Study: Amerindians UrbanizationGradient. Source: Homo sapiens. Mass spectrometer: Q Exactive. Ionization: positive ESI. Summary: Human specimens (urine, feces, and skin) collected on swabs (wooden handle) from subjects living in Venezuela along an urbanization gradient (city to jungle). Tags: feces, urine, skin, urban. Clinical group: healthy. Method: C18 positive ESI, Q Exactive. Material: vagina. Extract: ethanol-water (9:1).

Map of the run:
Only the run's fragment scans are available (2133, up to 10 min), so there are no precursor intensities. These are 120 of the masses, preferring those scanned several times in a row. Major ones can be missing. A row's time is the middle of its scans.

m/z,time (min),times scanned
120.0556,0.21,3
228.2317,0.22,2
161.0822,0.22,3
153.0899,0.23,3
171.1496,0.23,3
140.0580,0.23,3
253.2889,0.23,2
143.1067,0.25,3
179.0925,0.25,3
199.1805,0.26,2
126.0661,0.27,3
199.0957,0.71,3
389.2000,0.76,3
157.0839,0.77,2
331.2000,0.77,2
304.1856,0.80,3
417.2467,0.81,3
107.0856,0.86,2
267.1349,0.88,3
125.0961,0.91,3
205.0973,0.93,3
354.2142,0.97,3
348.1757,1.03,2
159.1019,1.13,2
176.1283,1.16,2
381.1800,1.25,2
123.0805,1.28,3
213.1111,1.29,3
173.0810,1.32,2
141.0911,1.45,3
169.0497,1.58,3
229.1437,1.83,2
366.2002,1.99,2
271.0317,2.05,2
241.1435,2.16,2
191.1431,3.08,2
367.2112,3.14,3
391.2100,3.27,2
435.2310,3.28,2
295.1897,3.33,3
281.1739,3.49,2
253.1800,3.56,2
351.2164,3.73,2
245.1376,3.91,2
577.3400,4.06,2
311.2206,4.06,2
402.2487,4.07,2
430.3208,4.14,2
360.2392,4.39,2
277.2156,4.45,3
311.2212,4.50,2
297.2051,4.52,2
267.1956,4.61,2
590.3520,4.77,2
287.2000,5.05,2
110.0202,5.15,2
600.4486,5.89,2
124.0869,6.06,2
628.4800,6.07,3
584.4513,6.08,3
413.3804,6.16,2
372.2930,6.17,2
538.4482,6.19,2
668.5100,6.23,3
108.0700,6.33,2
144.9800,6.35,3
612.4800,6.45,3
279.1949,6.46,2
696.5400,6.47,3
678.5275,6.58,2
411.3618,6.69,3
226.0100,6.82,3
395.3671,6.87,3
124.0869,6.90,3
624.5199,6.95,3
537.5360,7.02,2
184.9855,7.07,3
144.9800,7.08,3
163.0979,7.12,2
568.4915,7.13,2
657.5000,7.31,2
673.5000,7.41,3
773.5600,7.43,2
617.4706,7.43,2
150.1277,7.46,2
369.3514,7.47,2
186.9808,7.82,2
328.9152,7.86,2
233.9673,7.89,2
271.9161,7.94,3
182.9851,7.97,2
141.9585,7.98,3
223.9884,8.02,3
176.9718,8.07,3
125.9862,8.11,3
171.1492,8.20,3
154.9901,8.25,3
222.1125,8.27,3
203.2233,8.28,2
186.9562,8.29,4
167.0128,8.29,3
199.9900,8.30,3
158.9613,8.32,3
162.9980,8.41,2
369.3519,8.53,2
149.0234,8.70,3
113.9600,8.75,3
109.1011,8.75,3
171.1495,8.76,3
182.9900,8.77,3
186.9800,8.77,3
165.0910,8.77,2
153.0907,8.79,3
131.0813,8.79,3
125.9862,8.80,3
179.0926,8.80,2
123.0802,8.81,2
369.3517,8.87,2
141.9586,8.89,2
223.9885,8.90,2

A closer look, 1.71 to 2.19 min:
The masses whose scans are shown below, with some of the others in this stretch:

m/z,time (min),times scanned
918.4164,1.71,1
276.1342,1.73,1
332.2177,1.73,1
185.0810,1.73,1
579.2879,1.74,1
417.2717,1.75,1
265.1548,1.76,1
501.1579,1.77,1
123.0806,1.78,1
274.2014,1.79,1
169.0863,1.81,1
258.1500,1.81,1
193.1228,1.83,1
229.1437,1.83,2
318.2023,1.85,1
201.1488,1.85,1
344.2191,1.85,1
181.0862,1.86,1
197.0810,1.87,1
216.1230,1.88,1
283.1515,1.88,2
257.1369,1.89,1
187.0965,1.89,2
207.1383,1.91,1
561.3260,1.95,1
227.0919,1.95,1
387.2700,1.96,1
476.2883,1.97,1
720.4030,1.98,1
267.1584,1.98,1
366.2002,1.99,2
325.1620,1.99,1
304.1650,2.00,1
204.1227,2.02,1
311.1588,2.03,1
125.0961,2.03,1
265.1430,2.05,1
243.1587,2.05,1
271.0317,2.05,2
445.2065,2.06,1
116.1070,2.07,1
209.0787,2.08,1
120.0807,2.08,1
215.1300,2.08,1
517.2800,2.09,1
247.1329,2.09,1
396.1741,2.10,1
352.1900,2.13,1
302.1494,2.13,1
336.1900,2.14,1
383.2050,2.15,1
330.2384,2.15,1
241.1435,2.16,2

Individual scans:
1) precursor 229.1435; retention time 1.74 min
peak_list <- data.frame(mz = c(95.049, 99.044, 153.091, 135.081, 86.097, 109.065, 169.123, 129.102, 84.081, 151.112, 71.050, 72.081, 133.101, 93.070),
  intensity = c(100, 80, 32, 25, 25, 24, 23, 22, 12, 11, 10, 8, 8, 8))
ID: Precursor loses C2H4O2 to 169.123. Low-mass fragments fit 151.112 C10H15O+, 93.070 C7H9+, 86.097 C5H12N+, 84.081 C5H10N+, 72.081 C4H10N+, 71.050 C4H7O+.

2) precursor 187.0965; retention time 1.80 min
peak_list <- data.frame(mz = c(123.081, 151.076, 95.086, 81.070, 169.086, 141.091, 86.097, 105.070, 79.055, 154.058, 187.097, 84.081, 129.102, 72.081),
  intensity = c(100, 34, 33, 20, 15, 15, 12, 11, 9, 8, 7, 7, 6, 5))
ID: Precursor loses H2O to 169.086, 2 H2O to 151.076, CH2O2 to 141.091. Low-mass fragments fit 95.086 C7H11+, 84.081 C5H10N+, 81.070 C6H9+, 79.055 C6H7+.

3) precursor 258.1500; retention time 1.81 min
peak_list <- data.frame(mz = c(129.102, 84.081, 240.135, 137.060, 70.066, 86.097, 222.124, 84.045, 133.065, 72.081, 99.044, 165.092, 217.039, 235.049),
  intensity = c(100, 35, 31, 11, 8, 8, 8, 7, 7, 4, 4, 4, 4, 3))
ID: Low-mass fragments fit 86.097 C5H12N+, 84.081 C5H10N+, 84.045 C4H6NO+, 70.066 C4H8N+.

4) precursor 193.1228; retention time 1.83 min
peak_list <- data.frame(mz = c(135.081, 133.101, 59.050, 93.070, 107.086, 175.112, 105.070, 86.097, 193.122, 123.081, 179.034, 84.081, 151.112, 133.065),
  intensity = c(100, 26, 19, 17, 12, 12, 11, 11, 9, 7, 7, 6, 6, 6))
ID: Precursor loses H2O to 175.112. Low-mass fragments fit 151.112 C10H15O+, 107.086 C8H11+, 105.070 C8H9+, 93.070 C7H9+, 86.097 C5H12N+, 84.081 C5H10N+, 59.050 C3H7O+.

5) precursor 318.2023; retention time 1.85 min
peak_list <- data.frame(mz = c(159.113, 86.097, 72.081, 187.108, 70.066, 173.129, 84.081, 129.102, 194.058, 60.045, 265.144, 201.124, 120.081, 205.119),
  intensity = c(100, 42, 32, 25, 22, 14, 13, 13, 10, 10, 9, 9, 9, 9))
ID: Likely formula C14H27N3O5 ([M+H]+, ion C14H28N3O5+). Likely class: Carboxylic acids and derivatives.
Ranked candidates for C14H27N3O5 [M+H]+: Ser-Val-Ile, CCC(C)C(NC(=O)C(NC(=O)C(N)CO)C(C)C)C(=O)O, p=0.20; Ser-Val-Leu, CC(C)CC(NC(=O)C(NC(=O)C(N)CO)C(C)C)C(=O)O, p=0.15; Ser-Leu-Val, CC(C)CC(NC(=O)C(N)CO)C(=O)NC(C(=O)O)C(C)C, p=0.07; none of these, p=0.58
Annotated peaks: 60.045 C2H6NO+; 70.066 C4H8N+; 72.081 C4H10N+; 84.081 C5H10N+; 86.097 C5H12N+; 120.081 C8H10N+; 129.102 C6H13N2O+; 159.113 C7H15N2O2+; 173.129 C8H17N2O2+; 187.108 C8H15N2O3+; 201.124 C9H17N2O3+; 205.119 C8H17N2O4+

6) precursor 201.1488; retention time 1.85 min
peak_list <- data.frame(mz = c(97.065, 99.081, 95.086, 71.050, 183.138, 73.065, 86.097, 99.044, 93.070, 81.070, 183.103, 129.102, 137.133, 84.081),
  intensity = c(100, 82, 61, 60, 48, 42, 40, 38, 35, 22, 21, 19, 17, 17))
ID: Precursor loses H2O to 183.138, CH2O2 + H2O to 137.133. Low-mass fragments fit 137.133 C10H17+, 95.086 C7H11+, 81.070 C6H9+, 73.065 C4H9O+, 71.050 C4H7O+.

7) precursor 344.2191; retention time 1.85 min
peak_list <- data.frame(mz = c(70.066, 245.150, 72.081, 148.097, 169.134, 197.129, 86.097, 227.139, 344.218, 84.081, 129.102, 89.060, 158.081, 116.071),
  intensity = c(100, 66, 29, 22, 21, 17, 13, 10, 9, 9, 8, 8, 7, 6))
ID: Formula candidates: C16H30N3O5+ 0.62. Top candidate: [M+H]+ of C16H29N3O5. Assuming C16H30N3O5+: fragments: 245.150 C11H21N2O4+, 227.139 C11H19N2O3+, 197.129 C10H17N2O2+, 169.134 C9H17N2O+, 158.081 C7H12NO3+, 148.097 C6H14NO3+, 129.102 C6H13N2O+, 116.071 C5H10NO2+, 89.060 C4H9O2+, 86.097 C5H12N+, 84.081 C5H10N+, 72.081 C4H10N+, 70.066 C4H8N+.

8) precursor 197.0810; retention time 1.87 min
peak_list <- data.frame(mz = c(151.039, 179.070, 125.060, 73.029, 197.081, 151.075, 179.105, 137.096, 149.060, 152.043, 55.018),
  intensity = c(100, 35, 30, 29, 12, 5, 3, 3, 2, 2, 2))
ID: [M+H]+ of C10H12O4; best candidate, uncertain: beta-Hydroxypropiovanillone, COc1cc(C(=O)CCO)ccc1O. Likely class: Organooxygen compounds.
Ranked candidates for C10H12O4 [M+H]+: beta-Hydroxypropiovanillone, COc1cc(C(=O)CCO)ccc1O, p=0.57; 3-hydroxy-1-(3-hydroxy-4-methoxyphenyl)propan-1-one, COc1ccc(C(=O)CCO)cc1O, p=0.03; none of these, p=0.40
Annotated peaks: 73.029 C3H5O2+; 125.060 C7H9O2+ loss of C3H4O2; 151.039 C8H7O3+ loss of C2H6O; 151.075 C9H11O2+ loss of CH2O2; 179.070 C10H11O3+ loss of H2O; 197.081 C10H13O4+ (precursor)

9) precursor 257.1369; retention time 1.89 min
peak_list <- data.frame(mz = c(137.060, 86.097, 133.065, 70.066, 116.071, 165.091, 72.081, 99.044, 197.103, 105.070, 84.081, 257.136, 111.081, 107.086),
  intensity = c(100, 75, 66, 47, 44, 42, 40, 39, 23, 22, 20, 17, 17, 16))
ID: Low-mass fragments fit 107.086 C8H11+, 105.070 C8H9+, 86.097 C5H12N+, 84.081 C5H10N+, 72.081 C4H10N+, 70.066 C4H8N+.

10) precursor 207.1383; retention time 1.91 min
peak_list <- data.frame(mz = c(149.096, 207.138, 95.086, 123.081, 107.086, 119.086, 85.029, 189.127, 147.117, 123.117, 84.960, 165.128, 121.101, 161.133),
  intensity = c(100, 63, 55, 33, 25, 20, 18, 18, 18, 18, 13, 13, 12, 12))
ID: Precursor loses H2O to 189.127, C2H2O to 165.128, CH2O2 to 161.133, C2H4O2 to 147.117. Low-mass fragments fit 161.133 C12H17+, 149.096 C10H13O+, 147.117 C11H15+, 123.117 C9H15+, 119.086 C9H11+, 107.086 C8H11+, 95.086 C7H11+, 85.029 C4H5O2+.

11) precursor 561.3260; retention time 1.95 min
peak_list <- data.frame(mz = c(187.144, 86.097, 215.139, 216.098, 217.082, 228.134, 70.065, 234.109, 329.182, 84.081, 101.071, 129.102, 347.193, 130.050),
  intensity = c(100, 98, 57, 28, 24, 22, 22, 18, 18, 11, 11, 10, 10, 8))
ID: Likely formula C24H44N6O9 ([M+H]+, ion C24H45N6O9+). Likely class: Carboxylic acids and derivatives.
Annotated peaks: 70.065 C4H8N+; 84.081 C5H10N+; 86.097 C5H12N+; 101.071 C4H9N2O+; 129.102 C6H13N2O+; 130.050 C5H8NO3+; 187.144 C9H19N2O2+; 215.139 C10H19N2O3+; 216.098 C8H14N3O4+; 217.082 C8H13N2O5+; 228.134 C10H18N3O3+; 234.109 C8H16N3O5+; 347.193 C14H27N4O6+

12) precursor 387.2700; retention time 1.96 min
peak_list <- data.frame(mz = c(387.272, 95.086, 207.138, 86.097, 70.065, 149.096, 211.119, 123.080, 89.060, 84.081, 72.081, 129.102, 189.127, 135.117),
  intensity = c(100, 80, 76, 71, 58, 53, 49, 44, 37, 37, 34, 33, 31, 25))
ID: Low-mass fragments fit 135.117 C10H15+, 95.086 C7H11+, 89.060 C4H9O2+, 86.097 C5H12N+, 84.081 C5H10N+, 72.081 C4H10N+, 70.065 C4H8N+.

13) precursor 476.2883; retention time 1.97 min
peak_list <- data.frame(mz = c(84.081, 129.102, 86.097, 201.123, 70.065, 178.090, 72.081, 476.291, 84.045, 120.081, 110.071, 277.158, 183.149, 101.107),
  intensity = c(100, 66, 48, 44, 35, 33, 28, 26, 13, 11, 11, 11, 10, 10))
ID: Low-mass fragments fit 120.081 C8H10N+, 101.107 C5H13N2+, 86.097 C5H12N+, 84.081 C5H10N+, 84.045 C4H6NO+, 72.081 C4H10N+, 70.065 C4H8N+.

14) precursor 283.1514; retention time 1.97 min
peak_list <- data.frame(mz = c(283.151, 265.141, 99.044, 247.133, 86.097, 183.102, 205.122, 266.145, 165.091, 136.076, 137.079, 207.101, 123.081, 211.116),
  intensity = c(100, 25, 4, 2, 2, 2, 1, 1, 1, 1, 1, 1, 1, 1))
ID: Best ion formula, uncertain: C13H24NaO5+. This scan alone may not settle the call.
Annotated peaks: 99.044 C5H7O2+; 165.091 C10H13O2+; 183.102 C10H15O3+; 205.122 C13H17O2+; 265.141 C13H22NaO4+ loss of H2O; 283.151 C13H24NaO5+ (precursor)

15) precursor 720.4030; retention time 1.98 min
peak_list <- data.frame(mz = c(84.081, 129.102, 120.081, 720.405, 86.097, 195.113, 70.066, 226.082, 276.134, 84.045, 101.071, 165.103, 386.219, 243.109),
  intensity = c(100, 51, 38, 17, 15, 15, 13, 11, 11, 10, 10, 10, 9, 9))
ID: Low-mass fragments fit 120.081 C8H10N+, 101.071 C4H9N2O+, 86.097 C5H12N+, 84.081 C5H10N+, 84.045 C4H6NO+, 70.066 C4H8N+.

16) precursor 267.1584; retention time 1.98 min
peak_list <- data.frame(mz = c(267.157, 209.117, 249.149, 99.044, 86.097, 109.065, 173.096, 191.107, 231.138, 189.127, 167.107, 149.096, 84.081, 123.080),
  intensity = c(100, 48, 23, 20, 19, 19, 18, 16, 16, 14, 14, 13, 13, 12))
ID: Precursor loses H2O to 249.149, 2 H2O to 231.138. Low-mass fragments fit 86.097 C5H12N+, 84.081 C5H10N+.

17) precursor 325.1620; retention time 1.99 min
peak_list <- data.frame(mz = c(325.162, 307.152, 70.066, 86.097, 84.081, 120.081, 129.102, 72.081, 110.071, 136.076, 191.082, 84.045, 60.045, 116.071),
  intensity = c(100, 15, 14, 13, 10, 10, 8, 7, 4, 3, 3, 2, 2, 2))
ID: Precursor loses H2O to 307.152. Low-mass fragments fit 136.076 C8H10NO+, 120.081 C8H10N+, 116.071 C5H10NO2+, 86.097 C5H12N+, 84.081 C5H10N+, 84.045 C4H6NO+, 72.081 C4H10N+, 70.066 C4H8N+, 60.045 C2H6NO+. Formula candidates: C12H25N2O8+ 0.08.

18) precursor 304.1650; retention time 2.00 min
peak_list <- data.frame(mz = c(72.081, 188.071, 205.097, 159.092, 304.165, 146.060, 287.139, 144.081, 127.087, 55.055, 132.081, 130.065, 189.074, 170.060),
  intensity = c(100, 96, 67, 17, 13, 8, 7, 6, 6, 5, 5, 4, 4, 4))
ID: Putatively Val-trp (C16H21N3O3, [M+H]+): NC(C(=O)NC(Cc1c[nH]c2ccccc12)C(=O)O)C(C)C.
Annotated peaks: 55.055 C4H7+; 72.081 C4H10N+ valine immonium; 127.087 C6H11N2O+; 130.065 C9H8N+ indolylmethyl (quinolinium); 132.081 C9H10N+ (*Cc1c[nH]c2ccccc12); 144.081 C10H10N+; 146.060 C9H8NO+; 159.092 C10H11N2+ tryptophan immonium; 170.060 C11H8NO+; 188.071 C11H10NO2+ (*C(Cc1c[nH]c2ccccc12)C(=O)O); 205.097 C11H13N2O2+ (*NC(Cc1c[nH]c2ccccc12)C(=O)O); 287.139 C16H19N2O3+ loss of NH3; 304.165 C16H22N3O3+ (precursor)

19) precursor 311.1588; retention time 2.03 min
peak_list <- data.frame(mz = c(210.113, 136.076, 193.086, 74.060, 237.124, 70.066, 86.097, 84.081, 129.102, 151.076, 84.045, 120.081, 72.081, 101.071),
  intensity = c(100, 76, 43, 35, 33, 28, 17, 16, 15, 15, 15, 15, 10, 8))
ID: Best ion formula, uncertain: C15H23N2O5+.
Ranked candidates for C15H22N2O5 [M+H]+: CCOC(=O)C(Cc1ccc(O)cc1)NC(=O)C(N)C(C)O, p=0.39; none of these, p=0.61
Annotated peaks: 70.066 C4H8N+; 72.081 C4H10N+; 74.060 C3H8NO+; 84.045 C4H6NO+; 84.081 C5H10N+; 86.097 C5H12N+; 101.071 C4H9N2O+; 120.081 C8H10N+; 129.102 C6H13N2O+; 136.076 C8H10NO+; 151.076 C9H11O2+; 193.086 C11H13O3+; 210.113 C11H16NO3+; 237.124 C12H17N2O3+ loss of C3H6O2

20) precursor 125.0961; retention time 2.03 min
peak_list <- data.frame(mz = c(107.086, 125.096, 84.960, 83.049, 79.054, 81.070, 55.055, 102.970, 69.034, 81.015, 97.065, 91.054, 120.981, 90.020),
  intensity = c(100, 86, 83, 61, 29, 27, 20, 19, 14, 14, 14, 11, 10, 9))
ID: Likely formula C8H12O ([M+H]+, ion C8H13O+).
Annotated peaks: 55.055 C4H7+ loss of C4H6O; 69.034 C4H5O+ loss of C4H8; 79.054 C6H7+ loss of C2H6O; 81.070 C6H9+ loss of C2H4O; 83.049 C5H7O+ loss of C3H6; 91.054 C7H7+; 97.065 C6H9O+ loss of C2H4; 107.086 C8H11+ loss of H2O

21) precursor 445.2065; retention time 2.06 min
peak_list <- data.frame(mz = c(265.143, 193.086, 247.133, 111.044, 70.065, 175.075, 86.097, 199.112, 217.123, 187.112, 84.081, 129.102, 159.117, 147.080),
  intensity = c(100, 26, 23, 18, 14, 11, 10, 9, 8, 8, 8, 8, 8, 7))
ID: Precursor loses C6H12O6 to 265.143. Low-mass fragments fit 159.117 C12H15+, 86.097 C5H12N+, 84.081 C5H10N+, 70.065 C4H8N+.

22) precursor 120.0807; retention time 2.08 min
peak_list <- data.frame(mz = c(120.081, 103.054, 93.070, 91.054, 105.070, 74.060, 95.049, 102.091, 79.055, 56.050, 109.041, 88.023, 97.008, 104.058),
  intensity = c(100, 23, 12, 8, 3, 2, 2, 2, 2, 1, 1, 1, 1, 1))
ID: Composition C8H10N+; not identified further. May be an in-source fragment.
Annotated peaks: 56.050 C3H6N+ loss of C5H4; 79.055 C6H7+ loss of C2H3N; 91.054 C7H7+ loss of CH3N; 93.070 C7H9+ loss of HCN; 103.054 C8H7+ loss of NH3; 120.081 C8H10N+ (precursor)

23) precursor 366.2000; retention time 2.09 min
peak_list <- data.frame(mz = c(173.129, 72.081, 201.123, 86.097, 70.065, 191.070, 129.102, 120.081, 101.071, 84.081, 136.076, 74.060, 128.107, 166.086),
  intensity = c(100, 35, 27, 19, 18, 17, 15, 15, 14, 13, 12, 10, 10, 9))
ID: Likely formula C18H27N3O5 ([M+H]+, ion C18H28N3O5+).
Ranked candidates for C18H27N3O5 [M+H]+: Val-Thr-Phe, CC(C)C(N)C(=O)NC(C(=O)NC(Cc1ccccc1)C(=O)O)C(C)O, p=0.26; Thr-Val-Phe, CC(C)C(NC(=O)C(N)C(C)O)C(=O)NC(Cc1ccccc1)C(=O)O, p=0.08; none of these, p=0.66
Annotated peaks: 70.065 C4H8N+; 72.081 C4H10N+; 74.060 C3H8NO+; 84.081 C5H10N+; 86.097 C5H12N+; 101.071 C4H9N2O+; 120.081 C8H10N+; 128.107 C7H14NO+; 129.102 C6H13N2O+; 136.076 C8H10NO+; 166.086 C9H12NO2+; 173.129 C8H17N2O2+; 191.070 C11H11O3+; 201.123 C9H17N2O3+

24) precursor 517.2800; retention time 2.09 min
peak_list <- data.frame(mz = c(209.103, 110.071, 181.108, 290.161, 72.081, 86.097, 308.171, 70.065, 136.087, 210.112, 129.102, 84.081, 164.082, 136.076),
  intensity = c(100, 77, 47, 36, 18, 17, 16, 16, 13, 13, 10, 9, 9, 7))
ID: Low-mass fragments fit 86.097 C5H12N+, 84.081 C5H10N+, 72.081 C4H10N+, 70.065 C4H8N+.

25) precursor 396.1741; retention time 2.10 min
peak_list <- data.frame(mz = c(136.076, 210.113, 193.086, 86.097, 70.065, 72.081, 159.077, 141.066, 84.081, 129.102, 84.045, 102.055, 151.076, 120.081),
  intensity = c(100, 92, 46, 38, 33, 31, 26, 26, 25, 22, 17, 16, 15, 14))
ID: Low-mass fragments fit 159.077 C6H11N2O3+, 141.066 C6H9N2O2+, 120.081 C8H10N+, 102.055 C4H8NO2+, 86.097 C5H12N+, 84.081 C5H10N+, 84.045 C4H6NO+, 72.081 C4H10N+, 70.065 C4H8N+.

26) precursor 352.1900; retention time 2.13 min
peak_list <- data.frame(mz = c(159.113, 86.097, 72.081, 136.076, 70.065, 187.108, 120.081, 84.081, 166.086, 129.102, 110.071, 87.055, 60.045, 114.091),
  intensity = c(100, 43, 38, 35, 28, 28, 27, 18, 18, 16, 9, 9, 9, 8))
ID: Low-mass fragments fit 120.081 C8H10N+, 87.055 C3H7N2O+, 86.097 C5H12N+, 84.081 C5H10N+, 72.081 C4H10N+, 70.065 C4H8N+, 60.045 C2H6NO+. Formula candidates: C14H30N3O5S+ 0.21.

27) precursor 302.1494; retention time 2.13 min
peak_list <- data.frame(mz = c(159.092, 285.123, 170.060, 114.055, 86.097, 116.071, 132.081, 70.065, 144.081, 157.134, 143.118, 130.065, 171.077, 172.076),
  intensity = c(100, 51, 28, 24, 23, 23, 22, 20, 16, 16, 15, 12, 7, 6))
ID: Formula C16H19N3O3, ion [M+H]+. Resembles trp-pro (NC(Cc1c[nH]c2ccccc12)C(=O)N1CCCC1C(=O)O) but not peak for peak; possibly an isomer. (Organic acids and derivatives / Carboxylic acids and derivatives).
Annotated peaks: 132.081 C9H10N+; 144.081 C10H10N+; 159.092 C10H11N2+; 170.060 C11H8NO+; 285.123 C16H17N2O3+ loss of NH3

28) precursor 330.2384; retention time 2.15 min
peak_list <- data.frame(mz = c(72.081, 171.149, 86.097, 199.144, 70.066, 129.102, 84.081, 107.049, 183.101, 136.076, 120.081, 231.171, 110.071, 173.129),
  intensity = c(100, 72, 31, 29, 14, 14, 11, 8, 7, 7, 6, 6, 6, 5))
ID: Likely formula C16H31N3O4 ([M+H]+, ion C16H32N3O4+).
Ranked candidates for C16H31N3O4 [M+H]+: Val-Val-Leu, CC(C)CC(NC(=O)C(NC(=O)C(N)C(C)C)C(C)C)C(=O)O, p=0.29; Val-Val-Ile, CCC(C)C(NC(=O)C(NC(=O)C(N)C(C)C)C(C)C)C(=O)O, p=0.18; none of these, p=0.53
Annotated peaks: 70.066 C4H8N+; 72.081 C4H10N+; 84.081 C5H10N+; 86.097 C5H12N+; 107.049 C7H7O+; 110.071 C5H8N3+; 120.081 C8H10N+; 129.102 C6H13N2O+; 136.076 C8H10NO+; 171.149 C9H19N2O+; 173.129 C8H17N2O2+; 199.144 C10H19N2O2+; 231.171 C11H23N2O3+ loss of C5H9NO

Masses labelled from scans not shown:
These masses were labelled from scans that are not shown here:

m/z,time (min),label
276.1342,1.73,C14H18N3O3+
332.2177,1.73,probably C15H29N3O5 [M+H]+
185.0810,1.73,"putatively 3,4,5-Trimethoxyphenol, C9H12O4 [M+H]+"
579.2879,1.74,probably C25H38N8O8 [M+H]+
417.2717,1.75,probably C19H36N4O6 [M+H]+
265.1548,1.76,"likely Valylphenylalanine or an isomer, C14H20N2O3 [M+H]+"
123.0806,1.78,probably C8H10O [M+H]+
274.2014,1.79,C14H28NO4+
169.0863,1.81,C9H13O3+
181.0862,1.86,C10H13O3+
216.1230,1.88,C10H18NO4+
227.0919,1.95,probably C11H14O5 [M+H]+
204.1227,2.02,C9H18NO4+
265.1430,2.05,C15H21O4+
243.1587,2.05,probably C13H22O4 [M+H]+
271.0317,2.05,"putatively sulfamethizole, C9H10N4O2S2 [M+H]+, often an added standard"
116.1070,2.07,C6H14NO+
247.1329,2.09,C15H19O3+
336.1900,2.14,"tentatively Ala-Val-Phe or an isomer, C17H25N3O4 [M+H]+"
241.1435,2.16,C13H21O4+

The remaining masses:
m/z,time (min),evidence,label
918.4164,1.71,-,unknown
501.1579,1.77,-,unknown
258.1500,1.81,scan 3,unknown
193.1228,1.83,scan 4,unknown
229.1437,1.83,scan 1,unknown
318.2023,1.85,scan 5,probably C14H27N3O5 [M+H]+
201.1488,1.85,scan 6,unknown
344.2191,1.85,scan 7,unknown
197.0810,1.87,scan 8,"tentatively beta-Hydroxypropiovanillone, C10H12O4 [M+H]+"
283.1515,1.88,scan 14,tentatively C13H24NaO5+
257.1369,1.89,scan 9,unknown
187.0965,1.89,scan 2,unknown
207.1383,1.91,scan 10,unknown
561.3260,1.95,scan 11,probably C24H44N6O9 [M+H]+
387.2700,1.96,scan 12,unknown
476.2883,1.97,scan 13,unknown
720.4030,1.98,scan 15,unknown
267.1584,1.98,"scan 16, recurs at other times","unknown (perhaps background, or a peak's tail)"
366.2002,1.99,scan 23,probably C18H27N3O5 [M+H]+
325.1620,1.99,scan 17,unknown
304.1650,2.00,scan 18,"putatively Val-trp, C16H21N3O3 [M+H]+"
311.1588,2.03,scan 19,tentatively C15H23N2O5+
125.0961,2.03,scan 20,probably C8H12O [M+H]+
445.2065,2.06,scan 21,unknown
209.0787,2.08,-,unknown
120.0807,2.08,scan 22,C8H10N+
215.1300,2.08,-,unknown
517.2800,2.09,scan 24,unknown
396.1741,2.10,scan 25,unknown
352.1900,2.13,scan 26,unknown
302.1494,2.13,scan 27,"tentatively trp-pro or an isomer, C16H19N3O3 [M+H]+"
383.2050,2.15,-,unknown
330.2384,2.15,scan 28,probably C16H31N3O4 [M+H]+